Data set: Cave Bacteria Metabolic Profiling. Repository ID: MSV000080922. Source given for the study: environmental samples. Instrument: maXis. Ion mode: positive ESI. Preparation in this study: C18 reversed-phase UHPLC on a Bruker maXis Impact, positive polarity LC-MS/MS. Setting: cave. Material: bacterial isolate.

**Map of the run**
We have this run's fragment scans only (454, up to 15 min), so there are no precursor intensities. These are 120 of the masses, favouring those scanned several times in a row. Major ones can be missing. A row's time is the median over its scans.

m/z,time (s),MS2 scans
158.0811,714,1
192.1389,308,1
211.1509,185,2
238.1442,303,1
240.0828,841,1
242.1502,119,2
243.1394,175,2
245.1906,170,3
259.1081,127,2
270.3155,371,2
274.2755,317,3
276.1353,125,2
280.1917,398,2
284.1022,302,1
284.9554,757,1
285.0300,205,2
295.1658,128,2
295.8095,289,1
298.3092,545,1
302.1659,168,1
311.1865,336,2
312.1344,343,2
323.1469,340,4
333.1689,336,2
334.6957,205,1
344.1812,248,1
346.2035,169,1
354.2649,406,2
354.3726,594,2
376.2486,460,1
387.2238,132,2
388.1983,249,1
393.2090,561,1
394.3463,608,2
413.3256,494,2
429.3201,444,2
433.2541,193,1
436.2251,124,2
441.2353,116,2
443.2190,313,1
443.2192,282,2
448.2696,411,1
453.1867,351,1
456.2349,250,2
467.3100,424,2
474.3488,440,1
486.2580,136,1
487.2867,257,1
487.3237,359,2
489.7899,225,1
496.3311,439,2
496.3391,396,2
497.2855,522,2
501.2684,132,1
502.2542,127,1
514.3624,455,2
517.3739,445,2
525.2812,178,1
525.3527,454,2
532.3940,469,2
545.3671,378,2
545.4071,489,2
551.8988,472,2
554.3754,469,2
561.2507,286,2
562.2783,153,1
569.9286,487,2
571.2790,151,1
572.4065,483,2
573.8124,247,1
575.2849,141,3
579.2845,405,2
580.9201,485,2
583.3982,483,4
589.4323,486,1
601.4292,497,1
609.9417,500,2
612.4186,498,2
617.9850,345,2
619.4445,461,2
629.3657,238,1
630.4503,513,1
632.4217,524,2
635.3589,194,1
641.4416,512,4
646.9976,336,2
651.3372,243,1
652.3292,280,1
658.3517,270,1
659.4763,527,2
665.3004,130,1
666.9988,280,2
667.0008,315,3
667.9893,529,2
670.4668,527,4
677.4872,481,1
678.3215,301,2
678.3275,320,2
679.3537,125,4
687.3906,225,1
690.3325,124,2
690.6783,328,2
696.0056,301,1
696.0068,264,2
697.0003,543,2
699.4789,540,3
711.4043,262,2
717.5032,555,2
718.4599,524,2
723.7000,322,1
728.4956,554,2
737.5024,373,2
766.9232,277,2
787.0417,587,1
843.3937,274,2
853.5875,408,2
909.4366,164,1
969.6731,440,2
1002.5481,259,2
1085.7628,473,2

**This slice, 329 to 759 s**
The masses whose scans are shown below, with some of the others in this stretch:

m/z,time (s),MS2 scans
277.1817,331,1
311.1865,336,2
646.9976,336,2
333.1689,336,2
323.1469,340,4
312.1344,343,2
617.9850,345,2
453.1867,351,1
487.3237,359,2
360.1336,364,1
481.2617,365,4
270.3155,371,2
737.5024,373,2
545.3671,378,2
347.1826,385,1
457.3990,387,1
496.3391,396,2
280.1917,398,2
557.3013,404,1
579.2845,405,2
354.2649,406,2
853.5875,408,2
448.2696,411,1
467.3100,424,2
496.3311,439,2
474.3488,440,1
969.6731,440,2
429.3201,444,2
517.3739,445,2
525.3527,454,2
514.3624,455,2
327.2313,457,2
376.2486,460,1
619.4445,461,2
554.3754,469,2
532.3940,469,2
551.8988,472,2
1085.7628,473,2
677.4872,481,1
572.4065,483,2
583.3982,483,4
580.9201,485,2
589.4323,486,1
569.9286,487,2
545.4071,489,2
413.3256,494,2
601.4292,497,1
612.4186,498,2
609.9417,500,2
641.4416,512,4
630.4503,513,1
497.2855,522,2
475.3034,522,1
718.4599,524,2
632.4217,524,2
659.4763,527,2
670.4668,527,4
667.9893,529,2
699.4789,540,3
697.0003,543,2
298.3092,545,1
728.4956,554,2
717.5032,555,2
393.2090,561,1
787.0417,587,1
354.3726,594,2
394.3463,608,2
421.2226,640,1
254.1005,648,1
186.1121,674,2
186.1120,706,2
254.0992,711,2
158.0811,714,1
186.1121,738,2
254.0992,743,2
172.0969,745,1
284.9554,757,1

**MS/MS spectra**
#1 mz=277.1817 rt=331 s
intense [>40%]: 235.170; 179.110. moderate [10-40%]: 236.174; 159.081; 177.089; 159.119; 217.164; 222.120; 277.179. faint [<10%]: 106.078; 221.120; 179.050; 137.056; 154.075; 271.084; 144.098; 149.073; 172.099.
Precursor loses C2H2O to 235.170. Ion formula probably C17H25O3+. This scan alone may not settle the call.

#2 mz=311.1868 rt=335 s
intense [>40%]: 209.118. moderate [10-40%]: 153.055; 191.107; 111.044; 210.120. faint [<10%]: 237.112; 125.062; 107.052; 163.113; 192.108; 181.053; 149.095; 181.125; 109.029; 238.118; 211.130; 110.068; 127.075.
Peaks explained: 237.112 C13H17O4+, 209.118 C12H17O3+, 191.107 C12H15O2+, 163.113 C11H15O+, 153.055 C8H9O3+, 111.044 C6H7O2+. Ion C17H27O5+, likely [M+H]+ of C17H26O5; structure open.

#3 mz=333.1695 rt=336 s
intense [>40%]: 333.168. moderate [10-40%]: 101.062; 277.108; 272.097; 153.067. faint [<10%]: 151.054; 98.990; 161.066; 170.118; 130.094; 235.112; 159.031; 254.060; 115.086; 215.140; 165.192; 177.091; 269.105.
Comes out with scan 2, and together they fit one molecule, C17H26O5, as [M+H]+ there and [M+Na]+ here. That would make the ion C17H26NaO5+.

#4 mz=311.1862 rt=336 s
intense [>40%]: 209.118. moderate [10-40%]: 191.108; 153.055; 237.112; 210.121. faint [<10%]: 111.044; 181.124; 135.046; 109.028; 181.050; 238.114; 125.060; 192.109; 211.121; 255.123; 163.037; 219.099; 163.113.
Ion C17H27O5+, likely [M+H]+ of C17H26O5; structure open.

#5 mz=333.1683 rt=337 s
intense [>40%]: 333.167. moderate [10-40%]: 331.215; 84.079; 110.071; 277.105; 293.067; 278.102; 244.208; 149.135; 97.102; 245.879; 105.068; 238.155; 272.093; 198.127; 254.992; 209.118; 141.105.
Comes out with scan 2, and the two masses fit one molecule, C17H26O5, as [M+H]+ there and [M+Na]+ here. That would make the ion C17H26NaO5+.

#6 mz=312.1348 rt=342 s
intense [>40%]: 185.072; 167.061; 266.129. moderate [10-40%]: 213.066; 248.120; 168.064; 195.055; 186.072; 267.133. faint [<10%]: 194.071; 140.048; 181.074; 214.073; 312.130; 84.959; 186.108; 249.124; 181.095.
Precursor loses CH2O2 to 266.129, CH2O2 + H2O to 248.120. Tentatively CC(C)C(NC(=O)c1cc2c(cn1)[nH]c1ccccc12)C(=O)O (C17H17N3O3, [M+H]+).
Ranked candidates for C17H17N3O3 [M+H]+:
- CC(C)C(NC(=O)c1cc2c(cn1)[nH]c1ccccc12)C(=O)O 57%
- CC(C)C(NC(=O)c1nccc2c1[nH]c1ccccc12)C(=O)O (in silico) 5%
- something else 38%

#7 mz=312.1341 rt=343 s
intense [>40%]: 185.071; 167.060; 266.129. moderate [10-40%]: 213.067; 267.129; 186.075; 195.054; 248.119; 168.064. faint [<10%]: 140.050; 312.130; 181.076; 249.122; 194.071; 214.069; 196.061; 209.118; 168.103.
Precursor loses CH2O2 to 266.129, CH2O2 + H2O to 248.119. Fragment formulas: 185.071 C11H9N2O+, 167.060 C11H7N2+. Tentatively CC(C)C(NC(=O)c1cc2c(cn1)[nH]c1ccccc12)C(=O)O (C17H17N3O3, [M+H]+).
Ranked candidates for C17H17N3O3 [M+H]+:
- CC(C)C(NC(=O)c1cc2c(cn1)[nH]c1ccccc12)C(=O)O 57%
- CC(C)C(NC(=O)c1nccc2c1[nH]c1ccccc12)C(=O)O (in silico) 5%
- something else 38%

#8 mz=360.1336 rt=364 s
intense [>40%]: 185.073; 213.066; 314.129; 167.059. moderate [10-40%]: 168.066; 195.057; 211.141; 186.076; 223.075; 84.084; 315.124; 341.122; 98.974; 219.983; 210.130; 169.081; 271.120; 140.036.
Precursor loses CH2O2 to 314.129. Ion formula probably C21H18N3O3+. This scan alone may not settle the call.

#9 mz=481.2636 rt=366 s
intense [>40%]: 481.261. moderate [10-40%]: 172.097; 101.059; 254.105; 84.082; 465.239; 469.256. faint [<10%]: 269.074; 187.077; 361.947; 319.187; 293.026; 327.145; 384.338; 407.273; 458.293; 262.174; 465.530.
Small ions: 84.082 C5H10N+. Commonly read as 84.082 (lysine or pipecolate immonium), though other structures fit. No confident formula. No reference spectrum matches.

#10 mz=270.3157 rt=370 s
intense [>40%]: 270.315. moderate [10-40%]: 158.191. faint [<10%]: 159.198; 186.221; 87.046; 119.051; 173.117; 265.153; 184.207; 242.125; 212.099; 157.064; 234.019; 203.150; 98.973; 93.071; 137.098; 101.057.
Fragment formulas: 186.221 C12H28N+, 184.207 C12H26N+, 158.191 C10H24N+. Ion formula probably C18H40N+.

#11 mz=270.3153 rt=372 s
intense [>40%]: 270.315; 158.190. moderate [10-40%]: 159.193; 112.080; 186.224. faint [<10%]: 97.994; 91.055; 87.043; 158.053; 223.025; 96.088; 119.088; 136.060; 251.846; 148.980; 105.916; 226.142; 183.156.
Ion formula probably C18H40N+.

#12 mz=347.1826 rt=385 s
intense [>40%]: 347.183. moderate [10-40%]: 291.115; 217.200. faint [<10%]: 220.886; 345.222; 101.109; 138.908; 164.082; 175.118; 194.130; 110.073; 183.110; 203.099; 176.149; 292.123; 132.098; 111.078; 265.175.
Ion formula probably C18H28NaO5+. Another ion of the same compound would help confirm this.

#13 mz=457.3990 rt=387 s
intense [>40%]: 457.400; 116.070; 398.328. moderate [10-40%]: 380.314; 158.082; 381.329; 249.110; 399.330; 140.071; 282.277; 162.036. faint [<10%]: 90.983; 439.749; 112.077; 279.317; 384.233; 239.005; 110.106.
Precursor loses C3H9N to 398.328. Small ions: 116.070 C5H10NO2+. Candidate ion formulas, none certain: C26H53N2O4+ 0.31. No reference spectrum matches.

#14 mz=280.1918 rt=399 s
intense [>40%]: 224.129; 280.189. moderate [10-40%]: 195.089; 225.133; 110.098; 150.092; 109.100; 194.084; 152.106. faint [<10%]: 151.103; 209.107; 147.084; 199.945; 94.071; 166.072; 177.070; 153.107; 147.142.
Precursor loses C4H8 to 224.129. Peaks explained: 224.129 C12H18NO3+, 150.092 C9H12NO+, 110.098 C7H12N+. Ion C16H26NO3+, likely [M+H]+ of C16H25NO3; structure open.

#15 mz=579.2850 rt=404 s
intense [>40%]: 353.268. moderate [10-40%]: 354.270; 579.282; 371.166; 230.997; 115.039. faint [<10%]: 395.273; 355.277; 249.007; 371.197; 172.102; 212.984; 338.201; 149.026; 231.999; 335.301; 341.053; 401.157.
Assigned ions: 401.157 C17H30NaO7S+, 395.273 C21H40NaO5+, 371.166 C16H28NaO8+, 149.026 C5H9O3S+. Tentatively the lipid SQMG 16:0 (C25H48O11S, [M+Na]+).

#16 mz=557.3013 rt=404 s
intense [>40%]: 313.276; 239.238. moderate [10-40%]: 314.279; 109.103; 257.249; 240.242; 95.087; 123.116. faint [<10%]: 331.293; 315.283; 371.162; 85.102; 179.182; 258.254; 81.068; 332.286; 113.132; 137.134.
Elutes with scan 15, and together they fit one molecule, C25H48O11S, as [M+Na]+ there and [M+H]+ here. Peaks explained: 313.276 C19H37O3+, 239.238 C16H31O+. Tentatively the lipid SQMG 16:0 (C25H48O11S, [M+H]+).

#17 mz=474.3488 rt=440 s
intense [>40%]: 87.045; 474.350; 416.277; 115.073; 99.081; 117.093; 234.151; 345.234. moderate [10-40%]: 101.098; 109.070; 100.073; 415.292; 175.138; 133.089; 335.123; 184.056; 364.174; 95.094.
Small ions: 117.093 C6H13O2+, 101.098 C6H13O+, 87.045 C4H7O2+. No confident formula. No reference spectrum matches.

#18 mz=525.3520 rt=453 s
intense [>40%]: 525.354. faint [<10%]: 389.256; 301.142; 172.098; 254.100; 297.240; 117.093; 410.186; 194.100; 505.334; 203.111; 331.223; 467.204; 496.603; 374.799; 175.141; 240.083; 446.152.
Small ions: 117.093 C6H13O2+. No confident formula. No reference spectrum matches.

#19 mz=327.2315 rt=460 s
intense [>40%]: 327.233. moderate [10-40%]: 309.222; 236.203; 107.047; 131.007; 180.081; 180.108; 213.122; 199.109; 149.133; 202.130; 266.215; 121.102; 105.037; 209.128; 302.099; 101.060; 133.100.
Precursor loses H2O to 309.222. Ion formula probably C22H31O2+. Some main peaks are unassigned, so the spectrum may be mixed.

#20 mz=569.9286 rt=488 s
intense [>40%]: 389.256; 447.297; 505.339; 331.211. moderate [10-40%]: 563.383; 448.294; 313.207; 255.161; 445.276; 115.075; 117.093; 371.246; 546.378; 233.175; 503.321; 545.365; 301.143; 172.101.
Small ions: 117.093 C6H13O2+. No confident formula. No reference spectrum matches.

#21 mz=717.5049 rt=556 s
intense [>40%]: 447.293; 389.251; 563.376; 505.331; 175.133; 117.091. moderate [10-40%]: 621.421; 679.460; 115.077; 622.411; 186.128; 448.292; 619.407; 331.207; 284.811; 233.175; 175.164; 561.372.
Ion formula probably C39H74O9P+. This scan alone may not settle the call.
Ranked candidates for C39H73O9P [M+H]+:
- CCCCCCC=CCCCCCCCCCC(=O)OC(COC(=O)CCCCCCCC=CCCCCCC)COP(=O)(O)OCCO 11%
- Phosphatidyl ethanol, CCCCCCC=CCCCCCCCC(=O)OC(COC(=O)CCCCCCCC=CCCCCCCCC)COP(=O)(O)OCCO 7%
- something else 82%

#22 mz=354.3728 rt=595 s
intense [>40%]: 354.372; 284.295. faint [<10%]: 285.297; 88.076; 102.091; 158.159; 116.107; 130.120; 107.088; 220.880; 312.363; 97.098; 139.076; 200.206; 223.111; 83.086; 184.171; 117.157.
Ion C23H48NO+, likely [M+H]+ of C23H47NO; structure open. This scan alone may not settle the call.
Ranked candidates for C23H47NO [M+H]+:
- amylamine-C18:0, CCCCCCCCCCCCCCCCCC(=O)NCCCCC 14%
- N-(3-methylbutyl)octadecanamide, CCCCCCCCCCCCCCCCCC(=O)NCCC(C)C 11%
- something else 75%

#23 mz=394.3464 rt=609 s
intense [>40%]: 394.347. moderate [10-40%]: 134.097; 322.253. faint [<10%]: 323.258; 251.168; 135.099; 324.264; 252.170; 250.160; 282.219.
Assigned product ions: 322.253 C23H32N+, 134.097 C9H12N+. Tentatively DODPA, CC(C)(C)CC(C)(C)c1ccc(Nc2ccc(C(C)(C)CC(C)(C)C)cc2)cc1 (C28H43N, [M+H]+). Class: Benzene and substituted derivatives.
Ranked candidates for C28H43N [M+H]+:
- DODPA, CC(C)(C)CC(C)(C)c1ccc(Nc2ccc(C(C)(C)CC(C)(C)C)cc2)cc1 70%
- CCCCCC(C)(C)c1ccc(Nc2ccc(C(C)(C)CCCCC)cc2)cc1 12%
- CCC(C)(C)C(C)(C)c1ccc(Nc2ccc(C(C)(C)C(C)(C)CC)cc2)cc1 4%
- something else 14%

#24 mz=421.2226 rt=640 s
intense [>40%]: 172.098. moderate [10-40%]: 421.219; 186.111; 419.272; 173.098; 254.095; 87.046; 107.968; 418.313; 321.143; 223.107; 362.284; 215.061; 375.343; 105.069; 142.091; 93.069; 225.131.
Small ions: 87.046 C4H7O2+. No confident formula. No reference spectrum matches.

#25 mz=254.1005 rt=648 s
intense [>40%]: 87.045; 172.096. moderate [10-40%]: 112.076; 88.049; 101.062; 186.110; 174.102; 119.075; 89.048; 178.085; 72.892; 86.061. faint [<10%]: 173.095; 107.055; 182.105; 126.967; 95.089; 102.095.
Ion C10H17NNaO5+, likely [M+Na]+ of C10H17NO5; structure open. Class: Carboxylic acids and derivatives. This scan alone may not settle the call.
Ranked candidates for C10H17NO5 [M+Na]+:
- 2-[acetyl(2-acetyloxyethyl)amino]ethyl acetate, CC(=O)OCCN(CCOC(C)=O)C(C)=O 37%
- something else 63%

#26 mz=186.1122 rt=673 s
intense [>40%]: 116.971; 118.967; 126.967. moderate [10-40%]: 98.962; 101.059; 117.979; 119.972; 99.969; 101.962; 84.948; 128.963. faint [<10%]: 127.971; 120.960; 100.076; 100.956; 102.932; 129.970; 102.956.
Likely inorganic or metal-containing ion. This scan alone may not settle the call.

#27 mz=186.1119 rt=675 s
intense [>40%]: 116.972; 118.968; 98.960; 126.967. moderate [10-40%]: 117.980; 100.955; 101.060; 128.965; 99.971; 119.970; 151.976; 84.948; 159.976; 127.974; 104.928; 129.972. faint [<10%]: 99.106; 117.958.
Likely inorganic or metal-containing ion. This scan alone may not settle the call.

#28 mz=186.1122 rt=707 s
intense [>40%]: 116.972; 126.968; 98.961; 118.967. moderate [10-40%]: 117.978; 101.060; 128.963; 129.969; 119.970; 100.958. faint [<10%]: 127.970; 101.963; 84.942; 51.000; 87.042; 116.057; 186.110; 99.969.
Ion formula probably C9H16NO3+. The call may need more than this one scan. Some main peaks are unassigned, so the spectrum may be mixed.

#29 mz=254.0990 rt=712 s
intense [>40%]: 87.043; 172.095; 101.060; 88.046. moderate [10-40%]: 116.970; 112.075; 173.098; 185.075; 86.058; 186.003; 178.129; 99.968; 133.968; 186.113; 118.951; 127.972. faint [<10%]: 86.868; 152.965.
Ion C10H17NNaO5+, likely [M+Na]+ of C10H17NO5; structure open. Class: Carboxylic acids and derivatives. This scan alone may not settle the call.
Ranked candidates for C10H17NO5 [M+Na]+:
- 2-[acetyl(2-acetyloxyethyl)amino]ethyl acetate, CC(=O)OCCN(CCOC(C)=O)C(C)=O 37%
- something else 63%

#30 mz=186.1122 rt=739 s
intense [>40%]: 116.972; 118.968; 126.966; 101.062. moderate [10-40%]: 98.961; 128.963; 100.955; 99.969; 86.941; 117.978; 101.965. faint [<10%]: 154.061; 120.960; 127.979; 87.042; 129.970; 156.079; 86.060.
Ion formula probably C9H16NO3+. The call may need more than this one scan. Some main peaks are unassigned, so the spectrum may be mixed.

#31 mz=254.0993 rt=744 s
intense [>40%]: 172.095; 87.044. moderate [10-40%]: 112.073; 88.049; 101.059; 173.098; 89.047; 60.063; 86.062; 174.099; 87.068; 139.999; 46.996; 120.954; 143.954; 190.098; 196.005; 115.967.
Ion formula probably C10H17NNaO5+.
Ranked candidates for C10H17NO5 [M+Na]+:
- 2-[acetyl(2-acetyloxyethyl)amino]ethyl acetate, CC(=O)OCCN(CCOC(C)=O)C(C)=O 38%
- something else 62%

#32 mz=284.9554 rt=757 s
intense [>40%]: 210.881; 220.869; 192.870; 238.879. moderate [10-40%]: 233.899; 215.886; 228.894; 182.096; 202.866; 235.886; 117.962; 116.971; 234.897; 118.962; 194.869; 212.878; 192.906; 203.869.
Precursor loses C4H8 to 228.894. No confident formula. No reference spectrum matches.

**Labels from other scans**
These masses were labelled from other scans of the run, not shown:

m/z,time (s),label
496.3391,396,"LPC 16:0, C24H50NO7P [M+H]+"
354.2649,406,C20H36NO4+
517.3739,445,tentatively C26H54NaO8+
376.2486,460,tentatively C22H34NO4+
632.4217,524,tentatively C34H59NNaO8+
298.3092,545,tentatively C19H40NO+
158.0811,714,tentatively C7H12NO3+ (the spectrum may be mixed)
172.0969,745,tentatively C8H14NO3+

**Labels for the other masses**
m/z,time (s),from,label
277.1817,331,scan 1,tentatively C17H25O3+
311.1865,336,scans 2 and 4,probably C17H26O5 [M+H]+
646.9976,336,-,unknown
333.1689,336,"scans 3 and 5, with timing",probably [M+Na]+ of the molecule that gives 311.1865 (C17H26O5)
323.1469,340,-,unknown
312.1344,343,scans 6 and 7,"tentatively CC(C)C(NC(=O)c1cc2c(cn1)[nH]c1ccccc12)C(=O)O, C17H17N3O3 [M+H]+"
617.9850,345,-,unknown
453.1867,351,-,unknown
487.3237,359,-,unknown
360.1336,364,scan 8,tentatively C21H18N3O3+
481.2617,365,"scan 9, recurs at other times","unknown (perhaps background, or a peak's tail)"
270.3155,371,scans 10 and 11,tentatively C18H40N+
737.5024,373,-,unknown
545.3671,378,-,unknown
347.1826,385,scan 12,tentatively C18H28NaO5+
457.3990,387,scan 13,unknown
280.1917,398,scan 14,probably C16H25NO3 [M+H]+
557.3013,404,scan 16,"tentatively SQMG 16:0, C25H48O11S [M+H]+"
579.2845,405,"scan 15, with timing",probably [M+Na]+ of the molecule that gives 557.3013 (tentatively SQMG 16:0)
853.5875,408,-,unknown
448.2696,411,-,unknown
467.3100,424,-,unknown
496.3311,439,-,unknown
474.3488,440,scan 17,unknown
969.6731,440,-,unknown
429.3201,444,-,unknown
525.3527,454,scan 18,unknown
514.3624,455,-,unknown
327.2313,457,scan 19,tentatively C22H31O2+ (the spectrum may be mixed)
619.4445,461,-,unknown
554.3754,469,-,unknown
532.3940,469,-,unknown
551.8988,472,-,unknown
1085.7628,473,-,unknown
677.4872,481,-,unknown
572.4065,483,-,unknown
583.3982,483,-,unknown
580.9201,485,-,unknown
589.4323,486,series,"probably an ethoxylated polymer, one of a series 44.026 Da apart in neutral mass"
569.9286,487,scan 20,unknown
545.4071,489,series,"probably an ethoxylated polymer, one of a series 44.026 Da apart in neutral mass"
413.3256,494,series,"probably an ethoxylated polymer, one of a series 44.026 Da apart in neutral mass"
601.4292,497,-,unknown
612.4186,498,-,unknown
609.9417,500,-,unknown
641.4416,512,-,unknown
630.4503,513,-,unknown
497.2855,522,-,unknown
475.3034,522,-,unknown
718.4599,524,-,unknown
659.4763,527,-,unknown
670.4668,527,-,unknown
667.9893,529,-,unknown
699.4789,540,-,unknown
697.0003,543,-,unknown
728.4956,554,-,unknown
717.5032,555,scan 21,tentatively C39H74O9P+
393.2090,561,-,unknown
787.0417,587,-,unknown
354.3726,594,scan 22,probably C23H47NO [M+H]+
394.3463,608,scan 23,"tentatively DODPA, C28H43N [M+H]+, usually a lab contaminant"
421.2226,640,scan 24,unknown
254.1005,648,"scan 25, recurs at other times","probably C10H17NO5 [M+Na]+ (perhaps background, or a peak's tail)"
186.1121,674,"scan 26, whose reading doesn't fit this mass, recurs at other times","unknown (perhaps background, or a peak's tail)"
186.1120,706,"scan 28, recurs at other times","tentatively C9H16NO3+ (the spectrum may be mixed) (perhaps background, or a peak's tail)"
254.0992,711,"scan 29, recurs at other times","probably C10H17NO5 [M+Na]+ (perhaps background, or a peak's tail)"
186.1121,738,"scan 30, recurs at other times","tentatively C9H16NO3+ (the spectrum may be mixed) (perhaps background, or a peak's tail)"
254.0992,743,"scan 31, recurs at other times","tentatively C10H17NNaO5+ (perhaps background, or a peak's tail)"
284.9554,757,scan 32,unknown

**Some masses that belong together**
- At 336 s, 2 masses probably come from one molecule, C17H26O5: 311.1865 [M+H]+ and 333.1689 [M+Na]+.
- At 404 s, 2 masses probably come from one molecule, tentatively SQMG 16:0 (C25H48O11S): 557.3013 [M+H]+ and 579.2845 [M+Na]+.